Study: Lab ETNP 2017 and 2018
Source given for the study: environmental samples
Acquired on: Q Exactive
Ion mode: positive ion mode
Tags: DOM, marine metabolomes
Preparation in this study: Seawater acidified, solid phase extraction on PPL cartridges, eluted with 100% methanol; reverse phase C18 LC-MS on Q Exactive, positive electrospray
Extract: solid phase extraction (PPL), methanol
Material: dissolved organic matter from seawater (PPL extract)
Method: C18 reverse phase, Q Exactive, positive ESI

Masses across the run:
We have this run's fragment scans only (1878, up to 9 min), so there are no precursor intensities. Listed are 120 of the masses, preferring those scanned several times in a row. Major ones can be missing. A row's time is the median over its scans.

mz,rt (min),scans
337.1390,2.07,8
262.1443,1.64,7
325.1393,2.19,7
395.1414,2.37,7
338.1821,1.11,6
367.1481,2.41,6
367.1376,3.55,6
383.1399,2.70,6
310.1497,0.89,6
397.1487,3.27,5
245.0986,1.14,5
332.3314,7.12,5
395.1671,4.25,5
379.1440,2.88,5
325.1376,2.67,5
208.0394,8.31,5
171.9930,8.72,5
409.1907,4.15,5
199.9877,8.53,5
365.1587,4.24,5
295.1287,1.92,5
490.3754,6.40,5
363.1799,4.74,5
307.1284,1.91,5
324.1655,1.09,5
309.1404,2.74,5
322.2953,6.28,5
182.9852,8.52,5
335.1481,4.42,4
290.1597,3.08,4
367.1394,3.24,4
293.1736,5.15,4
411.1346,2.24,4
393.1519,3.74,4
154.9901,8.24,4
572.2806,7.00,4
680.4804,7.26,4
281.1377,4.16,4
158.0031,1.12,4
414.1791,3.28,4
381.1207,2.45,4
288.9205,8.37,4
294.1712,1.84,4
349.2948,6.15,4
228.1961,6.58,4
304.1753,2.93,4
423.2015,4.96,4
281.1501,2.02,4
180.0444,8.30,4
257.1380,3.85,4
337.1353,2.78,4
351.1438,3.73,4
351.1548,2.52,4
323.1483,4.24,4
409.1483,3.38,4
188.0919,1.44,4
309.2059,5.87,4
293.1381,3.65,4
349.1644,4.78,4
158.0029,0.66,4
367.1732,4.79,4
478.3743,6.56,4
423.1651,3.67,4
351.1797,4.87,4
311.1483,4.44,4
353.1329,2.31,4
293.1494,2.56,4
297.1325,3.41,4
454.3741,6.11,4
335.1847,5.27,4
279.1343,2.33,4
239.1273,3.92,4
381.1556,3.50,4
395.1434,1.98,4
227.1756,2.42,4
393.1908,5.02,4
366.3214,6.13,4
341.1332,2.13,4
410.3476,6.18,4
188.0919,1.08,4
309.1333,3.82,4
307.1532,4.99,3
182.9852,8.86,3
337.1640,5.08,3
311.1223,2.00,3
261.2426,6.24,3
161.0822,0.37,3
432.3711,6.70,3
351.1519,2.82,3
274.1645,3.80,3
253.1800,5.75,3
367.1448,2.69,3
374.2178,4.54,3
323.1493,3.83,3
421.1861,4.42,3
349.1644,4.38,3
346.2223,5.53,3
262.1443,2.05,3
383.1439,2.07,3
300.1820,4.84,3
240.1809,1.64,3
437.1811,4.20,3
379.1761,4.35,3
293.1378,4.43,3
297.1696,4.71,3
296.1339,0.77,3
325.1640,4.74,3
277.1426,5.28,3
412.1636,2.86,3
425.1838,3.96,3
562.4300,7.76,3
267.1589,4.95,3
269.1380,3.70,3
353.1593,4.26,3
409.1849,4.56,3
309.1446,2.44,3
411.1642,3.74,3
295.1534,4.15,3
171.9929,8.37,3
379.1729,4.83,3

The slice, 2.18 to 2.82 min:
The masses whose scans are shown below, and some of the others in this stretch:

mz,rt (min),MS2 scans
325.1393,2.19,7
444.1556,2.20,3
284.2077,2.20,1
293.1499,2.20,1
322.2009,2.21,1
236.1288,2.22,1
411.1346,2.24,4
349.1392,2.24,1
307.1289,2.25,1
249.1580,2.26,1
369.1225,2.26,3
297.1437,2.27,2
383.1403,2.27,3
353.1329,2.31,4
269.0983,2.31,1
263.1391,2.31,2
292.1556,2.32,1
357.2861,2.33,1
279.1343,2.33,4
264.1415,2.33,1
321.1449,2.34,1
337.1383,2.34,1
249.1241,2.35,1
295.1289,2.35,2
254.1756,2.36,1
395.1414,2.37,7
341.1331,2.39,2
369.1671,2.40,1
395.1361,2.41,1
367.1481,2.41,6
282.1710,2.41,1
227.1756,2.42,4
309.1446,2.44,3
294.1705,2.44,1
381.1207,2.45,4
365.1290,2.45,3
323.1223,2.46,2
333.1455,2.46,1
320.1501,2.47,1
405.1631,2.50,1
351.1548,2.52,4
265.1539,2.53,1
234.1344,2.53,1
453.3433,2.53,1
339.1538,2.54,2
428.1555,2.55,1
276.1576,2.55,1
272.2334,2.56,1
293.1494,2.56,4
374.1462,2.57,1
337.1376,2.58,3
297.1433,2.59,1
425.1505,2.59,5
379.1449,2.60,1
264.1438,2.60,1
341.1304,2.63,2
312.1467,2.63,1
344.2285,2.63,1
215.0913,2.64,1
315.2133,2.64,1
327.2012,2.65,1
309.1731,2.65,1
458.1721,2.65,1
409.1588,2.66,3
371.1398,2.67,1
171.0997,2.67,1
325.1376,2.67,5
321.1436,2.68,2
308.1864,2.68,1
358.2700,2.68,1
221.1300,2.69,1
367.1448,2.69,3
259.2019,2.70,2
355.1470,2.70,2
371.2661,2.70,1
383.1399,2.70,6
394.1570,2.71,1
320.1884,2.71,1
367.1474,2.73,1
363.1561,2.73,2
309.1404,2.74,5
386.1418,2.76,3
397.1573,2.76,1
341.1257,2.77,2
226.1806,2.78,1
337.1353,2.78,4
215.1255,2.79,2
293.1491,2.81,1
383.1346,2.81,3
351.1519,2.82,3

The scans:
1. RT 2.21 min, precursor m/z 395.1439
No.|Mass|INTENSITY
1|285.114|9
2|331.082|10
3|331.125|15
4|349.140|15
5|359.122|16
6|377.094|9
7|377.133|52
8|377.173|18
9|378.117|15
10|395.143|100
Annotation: Ion formula probably C18H23N2O8+.
Peaks: 395.143 C18H23N2O8+ precursor; 377.133 C18H21N2O7+ (H2O lost); 349.140 C17H21N2O6+ (CH2O2 lost); 331.125 C14H21NO8+•; 331.082 C17H15O7+

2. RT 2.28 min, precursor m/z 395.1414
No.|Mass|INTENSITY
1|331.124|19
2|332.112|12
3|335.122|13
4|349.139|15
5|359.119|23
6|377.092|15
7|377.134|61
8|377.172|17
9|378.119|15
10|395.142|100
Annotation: No formula scored well. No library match.

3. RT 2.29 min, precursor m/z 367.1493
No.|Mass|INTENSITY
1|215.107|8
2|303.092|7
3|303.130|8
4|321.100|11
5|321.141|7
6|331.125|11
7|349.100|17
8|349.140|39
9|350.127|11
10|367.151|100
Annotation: Composition C17H23N2O7+; not identified further. A better scan would help confirm this.
Peaks: 367.151 C17H23N2O7+ precursor; 349.140 C17H21N2O6+ (H2O lost); 303.130 C13H21NO7+•; 215.107 C14H15O2+

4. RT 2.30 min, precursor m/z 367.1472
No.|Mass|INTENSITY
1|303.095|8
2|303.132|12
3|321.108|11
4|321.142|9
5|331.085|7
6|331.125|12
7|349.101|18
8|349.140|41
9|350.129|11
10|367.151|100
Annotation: Likely metal adduct ion.

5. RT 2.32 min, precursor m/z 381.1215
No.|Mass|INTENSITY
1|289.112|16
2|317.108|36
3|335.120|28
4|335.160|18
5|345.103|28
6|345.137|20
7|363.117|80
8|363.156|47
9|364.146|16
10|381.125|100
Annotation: No formula scored well. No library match.

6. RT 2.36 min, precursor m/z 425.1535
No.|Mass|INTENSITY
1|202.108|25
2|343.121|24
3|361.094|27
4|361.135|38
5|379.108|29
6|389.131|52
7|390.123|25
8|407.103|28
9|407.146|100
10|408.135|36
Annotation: No formula scored well. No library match.

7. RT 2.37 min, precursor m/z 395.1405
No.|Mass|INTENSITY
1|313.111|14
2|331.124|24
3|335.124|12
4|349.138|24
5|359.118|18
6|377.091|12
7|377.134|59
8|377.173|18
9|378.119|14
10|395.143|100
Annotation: Neutral losses: 2 H2O to 359.118, CH2O2 + H2O to 331.124. No formula scored well. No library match.

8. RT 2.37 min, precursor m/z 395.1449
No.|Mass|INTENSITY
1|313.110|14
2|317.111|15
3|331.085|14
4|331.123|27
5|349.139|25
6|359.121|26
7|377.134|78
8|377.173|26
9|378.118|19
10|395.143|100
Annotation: Ion formula probably C18H23N2O8+. A better scan would help confirm this.
Peaks: 395.143 C18H23N2O8+ precursor; 378.118 C18H20NO8+ (NH3 lost); 377.134 C18H21N2O7+ (H2O lost); 349.139 C17H21N2O6+ (CH2O2 lost); 317.111 C13H19NO8+•

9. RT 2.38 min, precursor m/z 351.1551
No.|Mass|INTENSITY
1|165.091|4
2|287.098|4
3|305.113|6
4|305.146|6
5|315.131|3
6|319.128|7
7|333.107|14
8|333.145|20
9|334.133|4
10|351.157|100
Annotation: Ion formula probably C17H23N2O6+. A better scan would help confirm this.
Peaks: 351.157 C17H23N2O6+ precursor; 333.145 C17H21N2O5+ (H2O lost); 319.128 C16H19N2O5+ (CH4O lost); 305.113 C15H17N2O5+ (C2H6O lost); 165.091 C10H13O2+

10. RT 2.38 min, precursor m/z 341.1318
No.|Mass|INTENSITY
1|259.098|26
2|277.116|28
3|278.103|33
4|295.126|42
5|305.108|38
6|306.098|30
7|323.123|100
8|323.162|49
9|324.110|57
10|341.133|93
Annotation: Neutral losses: CH2O2 to 295.126, CH2O2 + H2O to 277.116. No formula scored well. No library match.

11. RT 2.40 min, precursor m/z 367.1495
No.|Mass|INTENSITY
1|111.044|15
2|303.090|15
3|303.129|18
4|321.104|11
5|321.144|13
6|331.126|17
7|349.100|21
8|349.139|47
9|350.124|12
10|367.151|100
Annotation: Composition C17H23N2O7+; not identified further. A better scan would help confirm this.
Peaks: 367.151 C17H23N2O7+ precursor; 350.124 C17H20NO7+ (NH3 lost); 349.139 C17H21N2O6+ (H2O lost); 321.144 C16H21N2O5+ (CH2O2 lost); 111.044 C6H7O2+

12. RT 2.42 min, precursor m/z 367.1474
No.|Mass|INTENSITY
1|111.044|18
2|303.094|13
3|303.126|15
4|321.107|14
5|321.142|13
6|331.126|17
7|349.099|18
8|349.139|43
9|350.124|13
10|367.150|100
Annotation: Neutral losses: 2 H2O to 331.126, CH2O2 to 321.142. Low-mass fragments fit 111.044 C6H7O2+. No formula scored well. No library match.

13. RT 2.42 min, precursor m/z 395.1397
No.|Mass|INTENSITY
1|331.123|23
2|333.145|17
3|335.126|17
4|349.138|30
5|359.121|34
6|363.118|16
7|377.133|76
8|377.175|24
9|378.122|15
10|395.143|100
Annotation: Neutral losses: CH2O2 + H2O to 331.123. No formula scored well. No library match.

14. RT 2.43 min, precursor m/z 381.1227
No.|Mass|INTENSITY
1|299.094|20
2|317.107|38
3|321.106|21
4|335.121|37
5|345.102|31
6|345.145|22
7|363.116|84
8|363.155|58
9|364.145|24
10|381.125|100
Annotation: Neutral losses: HCl to 345.145, 2 H2O to 345.102, CH2O2 + H2O to 317.107. No formula scored well. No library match.

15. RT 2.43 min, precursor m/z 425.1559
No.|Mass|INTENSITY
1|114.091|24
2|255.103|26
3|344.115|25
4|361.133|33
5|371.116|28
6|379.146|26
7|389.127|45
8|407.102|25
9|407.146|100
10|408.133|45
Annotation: Neutral losses: H2O to 407.146. Low-mass fragments fit 114.091 C6H12NO+. No formula scored well. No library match.

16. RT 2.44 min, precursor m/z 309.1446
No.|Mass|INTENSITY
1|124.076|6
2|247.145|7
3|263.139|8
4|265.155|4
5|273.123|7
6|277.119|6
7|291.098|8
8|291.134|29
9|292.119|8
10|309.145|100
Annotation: Composition C15H21N2O5+; not identified further.
Peaks: 309.145 C15H21N2O5+ precursor; 291.134 C15H19N2O4+ (H2O lost); 277.119 C14H17N2O4+ (CH4O lost); 273.123 C15H17N2O3+ (2 H2O lost); 265.155 C14H21N2O3+ (CO2 lost); 263.139 C14H19N2O3+ (CH2O2 lost); 247.145 C14H19N2O2+ (CH2O3 lost); 124.076 C7H10NO+

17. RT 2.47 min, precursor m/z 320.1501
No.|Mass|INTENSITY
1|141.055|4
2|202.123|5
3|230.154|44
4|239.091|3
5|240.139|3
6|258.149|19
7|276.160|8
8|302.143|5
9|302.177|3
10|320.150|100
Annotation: Ion C17H22NO5+, likely [M+H]+ of C17H21NO5; structure open.
Peaks: 320.150 C17H22NO5+ precursor; 276.160 C16H22NO3+ (CO2 lost); 258.149 C16H20NO2+ (CH2O3 lost); 240.139 C16H18NO+ (CH4O4 lost); 239.091 C12H15O5+ (C5H7N lost); 230.154 C15H20NO+ (C2H2O4 lost); 202.123 C13H16NO+; 141.055 C7H9O3+

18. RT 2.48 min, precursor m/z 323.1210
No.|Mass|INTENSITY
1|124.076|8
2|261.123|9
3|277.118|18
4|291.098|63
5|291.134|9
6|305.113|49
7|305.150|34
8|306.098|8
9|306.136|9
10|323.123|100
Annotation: Ion formula probably C15H19N2O6+.
Peaks: 323.123 C15H19N2O6+ precursor; 306.098 C15H16NO6+ (NH3 lost); 305.113 C15H17N2O5+ (H2O lost); 291.098 C14H15N2O5+ (CH4O lost); 277.118 C14H17N2O4+ (CH2O2 lost); 261.123 C14H17N2O3+ (CH2O3 lost); 124.076 C7H10NO+

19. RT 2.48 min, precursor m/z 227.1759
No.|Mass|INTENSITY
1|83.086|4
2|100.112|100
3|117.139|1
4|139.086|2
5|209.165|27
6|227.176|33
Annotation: Composition C12H23N2O2+; not identified further.
Peaks: 227.176 C12H23N2O2+ precursor; 209.165 C12H21N2O+ (H2O lost); 100.112 C6H14N+; 83.086 C6H11+

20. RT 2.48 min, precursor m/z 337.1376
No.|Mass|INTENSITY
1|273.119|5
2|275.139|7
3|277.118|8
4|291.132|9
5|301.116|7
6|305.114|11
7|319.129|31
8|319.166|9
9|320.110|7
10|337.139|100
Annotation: Composition C16H21N2O6+; not identified further.
Peaks: 337.139 C16H21N2O6+ precursor; 319.129 C16H19N2O5+ (H2O lost); 305.114 C15H17N2O5+ (CH4O lost); 277.118 C14H17N2O4+ (C2H4O2 lost); 275.139 C15H19N2O3+ (CH2O3 lost)

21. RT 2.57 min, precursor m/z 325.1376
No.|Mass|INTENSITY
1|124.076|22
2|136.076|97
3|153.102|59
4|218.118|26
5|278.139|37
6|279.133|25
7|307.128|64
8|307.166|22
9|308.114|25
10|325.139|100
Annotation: Composition C15H21N2O6+; not identified further.
Peaks: 325.139 C15H21N2O6+ precursor; 308.114 C15H18NO6+ (NH3 lost); 307.128 C15H19N2O5+ (H2O lost); 279.133 C14H19N2O4+ (CH2O2 lost); 218.118 C13H16NO2+; 153.102 C8H13N2O+; 136.076 C8H10NO+; 124.076 C7H10NO+

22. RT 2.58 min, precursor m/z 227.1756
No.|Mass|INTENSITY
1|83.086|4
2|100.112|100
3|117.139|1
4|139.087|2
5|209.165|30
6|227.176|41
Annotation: Composition C12H23N2O2+; not identified further.
Peaks: 227.176 C12H23N2O2+ precursor; 209.165 C12H21N2O+ (H2O lost); 100.112 C6H14N+; 83.086 C6H11+

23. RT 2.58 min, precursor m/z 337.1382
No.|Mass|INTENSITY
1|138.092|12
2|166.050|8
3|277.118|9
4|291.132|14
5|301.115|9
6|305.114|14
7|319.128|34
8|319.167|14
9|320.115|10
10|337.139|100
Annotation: Composition C16H21N2O6+; not identified further.
Peaks: 337.139 C16H21N2O6+ precursor; 319.128 C16H19N2O5+ (H2O lost); 305.114 C15H17N2O5+ (CH4O lost); 277.118 C14H17N2O4+ (C2H4O2 lost); 166.050 C8H8NO3+; 138.092 C8H12NO+

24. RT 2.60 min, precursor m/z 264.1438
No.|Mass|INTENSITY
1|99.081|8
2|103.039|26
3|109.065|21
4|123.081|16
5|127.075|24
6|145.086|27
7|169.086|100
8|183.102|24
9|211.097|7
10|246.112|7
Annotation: Composition C11H22NO6+; not identified further.
Peaks: 211.097 C11H15O4+ (2 H2O + NH3 lost); 183.102 C10H15O3+; 169.086 C9H13O3+; 145.086 C7H13O3+; 127.075 C7H11O2+; 109.065 C7H9O+; 103.039 C4H7O3+; 99.081 C6H11O+

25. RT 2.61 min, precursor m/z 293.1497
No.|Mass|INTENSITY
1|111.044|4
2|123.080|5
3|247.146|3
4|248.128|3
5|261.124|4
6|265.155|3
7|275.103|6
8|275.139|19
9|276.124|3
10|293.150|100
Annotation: Composition C15H21N2O4+; not identified further.
Candidates for C15H20N2O4 [M+H]+, with the chance of each: Epiderstatin, CC1CC(C)C(O)=NC1=CC(=O)CC1CC(=O)N=C(O)C1 (13%); none of these (87%)
Peaks: 293.150 C15H21N2O4+ precursor; 276.124 C15H18NO4+ (NH3 lost); 275.139 C15H19N2O3+ (H2O lost); 265.155 C14H21N2O3+ (CO lost); 261.124 C14H17N2O3+ (CH4O lost); 248.128 C14H18NO3+ (CH3NO lost); 111.044 C6H7O2+

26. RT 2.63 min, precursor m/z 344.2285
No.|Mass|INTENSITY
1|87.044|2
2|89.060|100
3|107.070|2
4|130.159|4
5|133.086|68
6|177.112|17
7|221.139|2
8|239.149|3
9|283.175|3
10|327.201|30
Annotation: C14H30O8, seen as [M+NH4]+; assigned to heptaethylene glycol, OCCOCCOCCOCCOCCOCCOCCO. Likely class: Organooxygen compounds.
Candidates for C14H30O8 [M+NH4]+, with the chance of each: heptaethylene glycol, OCCOCCOCCOCCOCCOCCOCCO (96%); none of these (4%)
Peaks: 327.201 C14H31O8+ (NH3 lost); 177.112 C8H17O4+ (piece *CCOCCOCCOCCO); 133.086 C6H13O3+ (piece *CCOCCOCCO); 89.060 C4H9O2+ (piece *CCOCCO)

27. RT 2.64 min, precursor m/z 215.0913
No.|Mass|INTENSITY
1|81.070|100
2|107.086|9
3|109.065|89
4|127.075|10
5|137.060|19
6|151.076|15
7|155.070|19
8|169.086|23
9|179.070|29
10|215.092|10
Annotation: Ion C10H15O5+, likely [M+H]+ of C10H14O5; structure open.
Peaks: 215.092 C10H15O5+ precursor; 179.070 C10H11O3+ (2 H2O lost); 169.086 C9H13O3+ (CH2O2 lost); 155.070 C8H11O3+ (C2H4O2 lost); 151.076 C9H11O2+ (CH2O2 + H2O lost); 137.060 C8H9O2+ (C2H6O3 lost); 127.075 C7H11O2+ (C3H4O3 lost); 109.065 C7H9O+; 107.086 C8H11+; 81.070 C6H9+

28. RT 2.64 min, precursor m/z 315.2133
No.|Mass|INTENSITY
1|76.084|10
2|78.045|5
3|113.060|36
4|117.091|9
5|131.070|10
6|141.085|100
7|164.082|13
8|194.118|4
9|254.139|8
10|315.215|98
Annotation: Low-mass fragments fit 117.091 C6H13O2+, 113.060 C6H9O2+. No formula scored well. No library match.

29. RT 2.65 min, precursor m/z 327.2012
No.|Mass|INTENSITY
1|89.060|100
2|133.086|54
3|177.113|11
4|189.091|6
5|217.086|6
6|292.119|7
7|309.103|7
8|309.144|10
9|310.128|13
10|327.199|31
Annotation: Elutes with scan 26, and together they fit one molecule, C14H30O8, as [M+NH4]+ there and [M+H]+ here. [M+H]+ of C14H30O8; a weak lead is heptaethylene glycol, OCCOCCOCCOCCOCCOCCOCCO or something close to it.
Candidates for C14H30O8 [M+H]+, with the chance of each: heptaethylene glycol, OCCOCCOCCOCCOCCOCCOCCO (14%); none of these (86%)
Peaks: 327.199 C14H31O8+ precursor; 177.113 C8H17O4+; 133.086 C6H13O3+; 89.060 C4H9O2+

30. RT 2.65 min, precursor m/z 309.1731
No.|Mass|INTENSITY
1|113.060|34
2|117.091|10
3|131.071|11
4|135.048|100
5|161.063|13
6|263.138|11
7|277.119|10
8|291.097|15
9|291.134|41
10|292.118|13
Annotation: Low-mass fragments fit 131.071 C6H11O3+, 117.091 C6H13O2+. No formula scored well. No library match.

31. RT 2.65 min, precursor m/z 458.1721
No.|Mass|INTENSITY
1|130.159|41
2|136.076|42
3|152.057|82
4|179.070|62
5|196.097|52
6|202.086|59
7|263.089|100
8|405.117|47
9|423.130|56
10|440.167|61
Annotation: Low-mass fragments fit 136.076 C8H10NO+, 130.159 C8H20N+. No formula scored well. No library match.

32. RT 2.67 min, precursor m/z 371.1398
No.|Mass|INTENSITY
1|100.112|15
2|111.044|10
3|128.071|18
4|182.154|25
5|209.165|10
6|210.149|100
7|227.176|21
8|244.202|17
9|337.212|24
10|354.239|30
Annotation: Low-mass fragments fit 128.071 C6H10NO2+, 111.044 C6H7O2+, 100.112 C6H14N+. No formula scored well. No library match.

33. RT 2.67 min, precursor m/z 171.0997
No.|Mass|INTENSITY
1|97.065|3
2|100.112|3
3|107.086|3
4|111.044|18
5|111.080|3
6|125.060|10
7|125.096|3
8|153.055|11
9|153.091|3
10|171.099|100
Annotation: Low-mass fragments fit 125.096 C8H13O+, 125.060 C7H9O2+, 111.080 C7H11O+, 111.044 C6H7O2+, 107.086 C8H11+, 97.065 C6H9O+. No formula scored well. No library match.

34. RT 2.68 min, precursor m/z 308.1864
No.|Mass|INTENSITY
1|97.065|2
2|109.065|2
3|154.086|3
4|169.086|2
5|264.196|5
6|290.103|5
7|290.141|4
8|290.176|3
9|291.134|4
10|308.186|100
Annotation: Ion formula probably C17H26NO4+. A better scan would help confirm this.
Peaks: 308.186 C17H26NO4+ precursor; 290.176 C17H24NO3+ (H2O lost); 264.196 C16H26NO2+ (CO2 lost); 169.086 C9H13O3+; 154.086 C8H12NO2+; 109.065 C7H9O+; 97.065 C6H9O+

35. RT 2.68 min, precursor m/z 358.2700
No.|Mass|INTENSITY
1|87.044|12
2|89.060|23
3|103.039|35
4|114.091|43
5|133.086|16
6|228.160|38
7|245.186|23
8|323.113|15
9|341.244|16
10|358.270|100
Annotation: [M+H]+ of C18H35N3O4; best candidate, uncertain: 6-[6-(6-aminohexanoylamino)hexanoylamino]hexanoic acid, NCCCCCC(=O)NCCCCCC(=O)NCCCCCC(=O)O.
Candidates for C18H35N3O4 [M+H]+, with the chance of each: 6-[6-(6-aminohexanoylamino)hexanoylamino]hexanoic acid, NCCCCCC(=O)NCCCCCC(=O)NCCCCCC(=O)O (67%); none of these (33%)
Peaks: 358.270 C18H36N3O4+ precursor; 341.244 C18H33N2O4+ (NH3 lost); 245.186 C12H25N2O3+; 228.160 C12H22NO3+; 114.091 C6H12NO+; 103.039 C4H7O3+; 87.044 C4H7O2+

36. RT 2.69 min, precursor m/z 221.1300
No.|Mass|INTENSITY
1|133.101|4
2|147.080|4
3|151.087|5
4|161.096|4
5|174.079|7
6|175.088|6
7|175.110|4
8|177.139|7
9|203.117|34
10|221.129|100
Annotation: Neutral losses: C2H6O to 175.088. Low-mass fragments fit 151.087 C8H11N2O+, 133.101 C10H13+. No formula scored well. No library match.

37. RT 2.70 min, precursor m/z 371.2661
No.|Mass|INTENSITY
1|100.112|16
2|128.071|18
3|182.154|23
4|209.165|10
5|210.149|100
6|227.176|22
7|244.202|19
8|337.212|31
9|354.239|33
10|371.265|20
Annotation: [M+H]+ of C18H34N4O4, probably N'-[6-[(6-amino-6-oxohexanoyl)amino]hexyl]hexanediamide, NC(=O)CCCCC(=O)NCCCCCCNC(=O)CCCCC(N)=O.
Candidates for C18H34N4O4 [M+H]+, with the chance of each: N'-[6-[(6-amino-6-oxohexanoyl)amino]hexyl]hexanediamide, NC(=O)CCCCC(=O)NCCCCCCNC(=O)CCCCC(N)=O (76%); none of these (24%)
Peaks: 371.265 C18H35N4O4+ precursor; 354.239 C18H32N3O4+ (NH3 lost); 244.202 C12H26N3O2+ (piece *NCCCCCCNC(=O)CCCCC(N)=O); 227.176 C12H23N2O2+ (piece *CCCCCCNC(=O)CCCCC(N)=O); 210.149 C12H20NO2+; 209.165 C12H21N2O+; 182.154 C11H20NO+; 128.071 C6H10NO2+ (piece *C(=O)CCCCC(N)=O); 100.112 C6H14N+

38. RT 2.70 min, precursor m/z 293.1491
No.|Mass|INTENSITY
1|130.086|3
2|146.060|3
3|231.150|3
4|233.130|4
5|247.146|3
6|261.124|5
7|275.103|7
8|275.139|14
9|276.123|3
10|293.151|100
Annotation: Composition C15H21N2O4+; not identified further.
Candidates for C15H20N2O4 [M+H]+, with the chance of each: Epiderstatin, CC1CC(C)C(O)=NC1=CC(=O)CC1CC(=O)N=C(O)C1 (6%); Bripiodionen, CC(C)C1OC(=C2C(=O)C(CC(N)=O)N=C2O)C=CC1C (6%); none of these (88%)
Peaks: 293.151 C15H21N2O4+ precursor; 276.123 C15H18NO4+ (NH3 lost); 275.139 C15H19N2O3+ (H2O lost); 261.124 C14H17N2O3+ (CH4O lost); 231.150 C14H19N2O+ (CH2O3 lost); 146.060 C9H8NO+; 130.086 C6H12NO2+

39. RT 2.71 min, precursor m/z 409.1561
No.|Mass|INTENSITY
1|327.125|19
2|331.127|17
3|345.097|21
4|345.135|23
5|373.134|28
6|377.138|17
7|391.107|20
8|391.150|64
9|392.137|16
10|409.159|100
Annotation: Probably not a sample metabolite as such: calcium adduct ion, CaC14H31N3O6S+.

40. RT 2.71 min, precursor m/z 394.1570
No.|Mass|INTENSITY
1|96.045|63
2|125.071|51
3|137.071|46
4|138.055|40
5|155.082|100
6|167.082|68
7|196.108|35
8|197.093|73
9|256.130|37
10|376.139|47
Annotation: Ranked ion formulas (unconfirmed): C13H24N5O9+ 0.65. Top candidate: [M+H]+ of C13H23N5O9. Assuming C13H24N5O9+: assigned ions: 256.130 C11H18N3O4+, 197.093 C9H13N2O3+, 196.108 C9H14N3O2+, 167.082 C8H11N2O2+, 155.082 C7H11N2O2+, 138.055 C7H8NO2+, 137.071 C7H9N2O+, 125.071 C6H9N2O+, 96.045 C5H6NO+. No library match.

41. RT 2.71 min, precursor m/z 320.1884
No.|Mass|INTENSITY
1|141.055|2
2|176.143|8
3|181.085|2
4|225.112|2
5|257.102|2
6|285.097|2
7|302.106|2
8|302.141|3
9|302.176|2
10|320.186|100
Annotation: No formula scored well. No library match.

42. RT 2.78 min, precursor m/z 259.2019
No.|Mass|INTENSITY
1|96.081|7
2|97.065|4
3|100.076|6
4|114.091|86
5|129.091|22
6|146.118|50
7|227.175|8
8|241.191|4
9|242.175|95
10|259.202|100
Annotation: Ion C13H27N2O3+, likely [M+H]+ of C13H26N2O3; structure open. Likely class: Fatty Acyls.
Candidates for C13H26N2O3 [M+H]+, with the chance of each: methyl 6-(6-aminohexanoylamino)hexanoate, COC(=O)CCCCCNC(=O)CCCCCN (in silico) (21%); none of these (79%)
Peaks: 259.202 C13H27N2O3+ precursor; 242.175 C13H24NO3+ (NH3 lost); 241.191 C13H25N2O2+ (H2O lost); 227.175 C12H23N2O2+ (CH4O lost); 146.118 C7H16NO2+; 129.091 C7H13O2+; 114.091 C6H12NO+; 100.076 C5H10NO+; 97.065 C6H9O+; 96.081 C6H10N+

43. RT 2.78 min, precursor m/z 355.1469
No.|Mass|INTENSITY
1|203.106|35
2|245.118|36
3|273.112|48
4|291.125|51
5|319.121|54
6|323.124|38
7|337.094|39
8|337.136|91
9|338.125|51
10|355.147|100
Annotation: Probably not a sample metabolite as such: calcium adduct ion, CaC13H31O6S+.

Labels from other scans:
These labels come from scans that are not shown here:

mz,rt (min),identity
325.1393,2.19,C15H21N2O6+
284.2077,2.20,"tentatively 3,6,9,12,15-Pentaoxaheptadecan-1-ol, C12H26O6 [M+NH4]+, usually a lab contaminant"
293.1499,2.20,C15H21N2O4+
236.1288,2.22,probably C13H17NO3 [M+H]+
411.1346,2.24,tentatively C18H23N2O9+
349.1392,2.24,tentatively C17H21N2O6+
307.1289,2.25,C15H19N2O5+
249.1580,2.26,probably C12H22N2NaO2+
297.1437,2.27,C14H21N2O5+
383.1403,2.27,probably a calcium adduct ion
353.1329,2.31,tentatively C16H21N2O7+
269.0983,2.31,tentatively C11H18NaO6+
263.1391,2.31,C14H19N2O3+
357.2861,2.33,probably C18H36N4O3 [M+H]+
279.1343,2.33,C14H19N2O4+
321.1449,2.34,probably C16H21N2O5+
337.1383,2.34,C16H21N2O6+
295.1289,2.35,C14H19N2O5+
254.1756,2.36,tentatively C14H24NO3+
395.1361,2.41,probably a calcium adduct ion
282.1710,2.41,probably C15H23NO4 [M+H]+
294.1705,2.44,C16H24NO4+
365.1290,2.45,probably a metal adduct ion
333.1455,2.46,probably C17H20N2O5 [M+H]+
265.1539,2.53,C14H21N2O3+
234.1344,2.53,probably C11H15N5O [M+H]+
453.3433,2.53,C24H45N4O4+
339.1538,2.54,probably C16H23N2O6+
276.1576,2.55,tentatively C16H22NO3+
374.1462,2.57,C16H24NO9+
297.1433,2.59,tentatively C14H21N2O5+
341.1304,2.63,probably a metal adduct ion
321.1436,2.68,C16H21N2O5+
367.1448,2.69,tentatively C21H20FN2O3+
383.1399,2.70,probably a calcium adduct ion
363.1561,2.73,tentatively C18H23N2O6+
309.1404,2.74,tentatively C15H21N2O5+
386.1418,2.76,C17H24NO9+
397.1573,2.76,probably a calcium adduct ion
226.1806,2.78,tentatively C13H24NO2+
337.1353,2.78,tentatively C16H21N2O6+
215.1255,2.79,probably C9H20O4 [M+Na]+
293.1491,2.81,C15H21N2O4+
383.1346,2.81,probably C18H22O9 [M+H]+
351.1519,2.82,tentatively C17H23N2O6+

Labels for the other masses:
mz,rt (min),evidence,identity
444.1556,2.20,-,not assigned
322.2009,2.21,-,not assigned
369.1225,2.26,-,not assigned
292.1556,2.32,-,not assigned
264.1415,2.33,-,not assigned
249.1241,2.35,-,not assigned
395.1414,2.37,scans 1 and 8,tentatively C18H23N2O8+
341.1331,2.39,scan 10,not assigned
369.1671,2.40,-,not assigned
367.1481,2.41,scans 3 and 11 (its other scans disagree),probably C17H23N2O7+
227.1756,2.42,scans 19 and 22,C12H23N2O2+
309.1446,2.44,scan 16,C15H21N2O5+
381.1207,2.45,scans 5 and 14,not assigned
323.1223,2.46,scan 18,tentatively C15H19N2O6+
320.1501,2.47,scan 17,probably C17H21NO5 [M+H]+
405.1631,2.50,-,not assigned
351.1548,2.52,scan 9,tentatively C17H23N2O6+
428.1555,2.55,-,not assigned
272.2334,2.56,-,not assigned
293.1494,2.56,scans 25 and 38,C15H21N2O4+
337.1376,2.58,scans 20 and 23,C16H21N2O6+
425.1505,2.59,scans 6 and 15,not assigned
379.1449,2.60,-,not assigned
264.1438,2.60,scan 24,C11H22NO6+
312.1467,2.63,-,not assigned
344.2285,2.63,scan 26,"heptaethylene glycol, C14H30O8 [M+NH4]+, usually a lab contaminant"
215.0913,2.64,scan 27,probably C10H14O5 [M+H]+
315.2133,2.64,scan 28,not assigned
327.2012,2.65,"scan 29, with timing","probably [M+H]+ of the molecule that gives 344.2285 (heptaethylene glycol), usually a lab contaminant"
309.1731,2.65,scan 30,not assigned
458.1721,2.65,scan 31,not assigned
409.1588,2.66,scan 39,probably a calcium adduct ion
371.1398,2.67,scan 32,not assigned
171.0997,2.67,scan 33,not assigned
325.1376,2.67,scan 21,C15H21N2O6+
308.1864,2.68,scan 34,tentatively C17H26NO4+
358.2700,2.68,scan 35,"tentatively 6-[6-(6-aminohexanoylamino)hexanoylamino]hexanoic acid, C18H35N3O4 [M+H]+, usually a lab contaminant"
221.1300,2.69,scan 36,not assigned
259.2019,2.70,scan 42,probably C13H26N2O3 [M+H]+
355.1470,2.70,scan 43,probably a calcium adduct ion
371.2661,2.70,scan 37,"likely N'-[6-[(6-amino-6-oxohexanoyl)amino]hexyl]hexanediamide, C18H34N4O4 [M+H]+, usually a lab contaminant"
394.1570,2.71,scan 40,not assigned
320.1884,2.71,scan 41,not assigned
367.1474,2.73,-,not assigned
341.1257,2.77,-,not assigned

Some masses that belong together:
- At 2.63 min, 2 masses probably come from one molecule, heptaethylene glycol (C14H30O8), usually a lab contaminant: 344.2285 [M+NH4]+ and 327.2012 [M+H]+.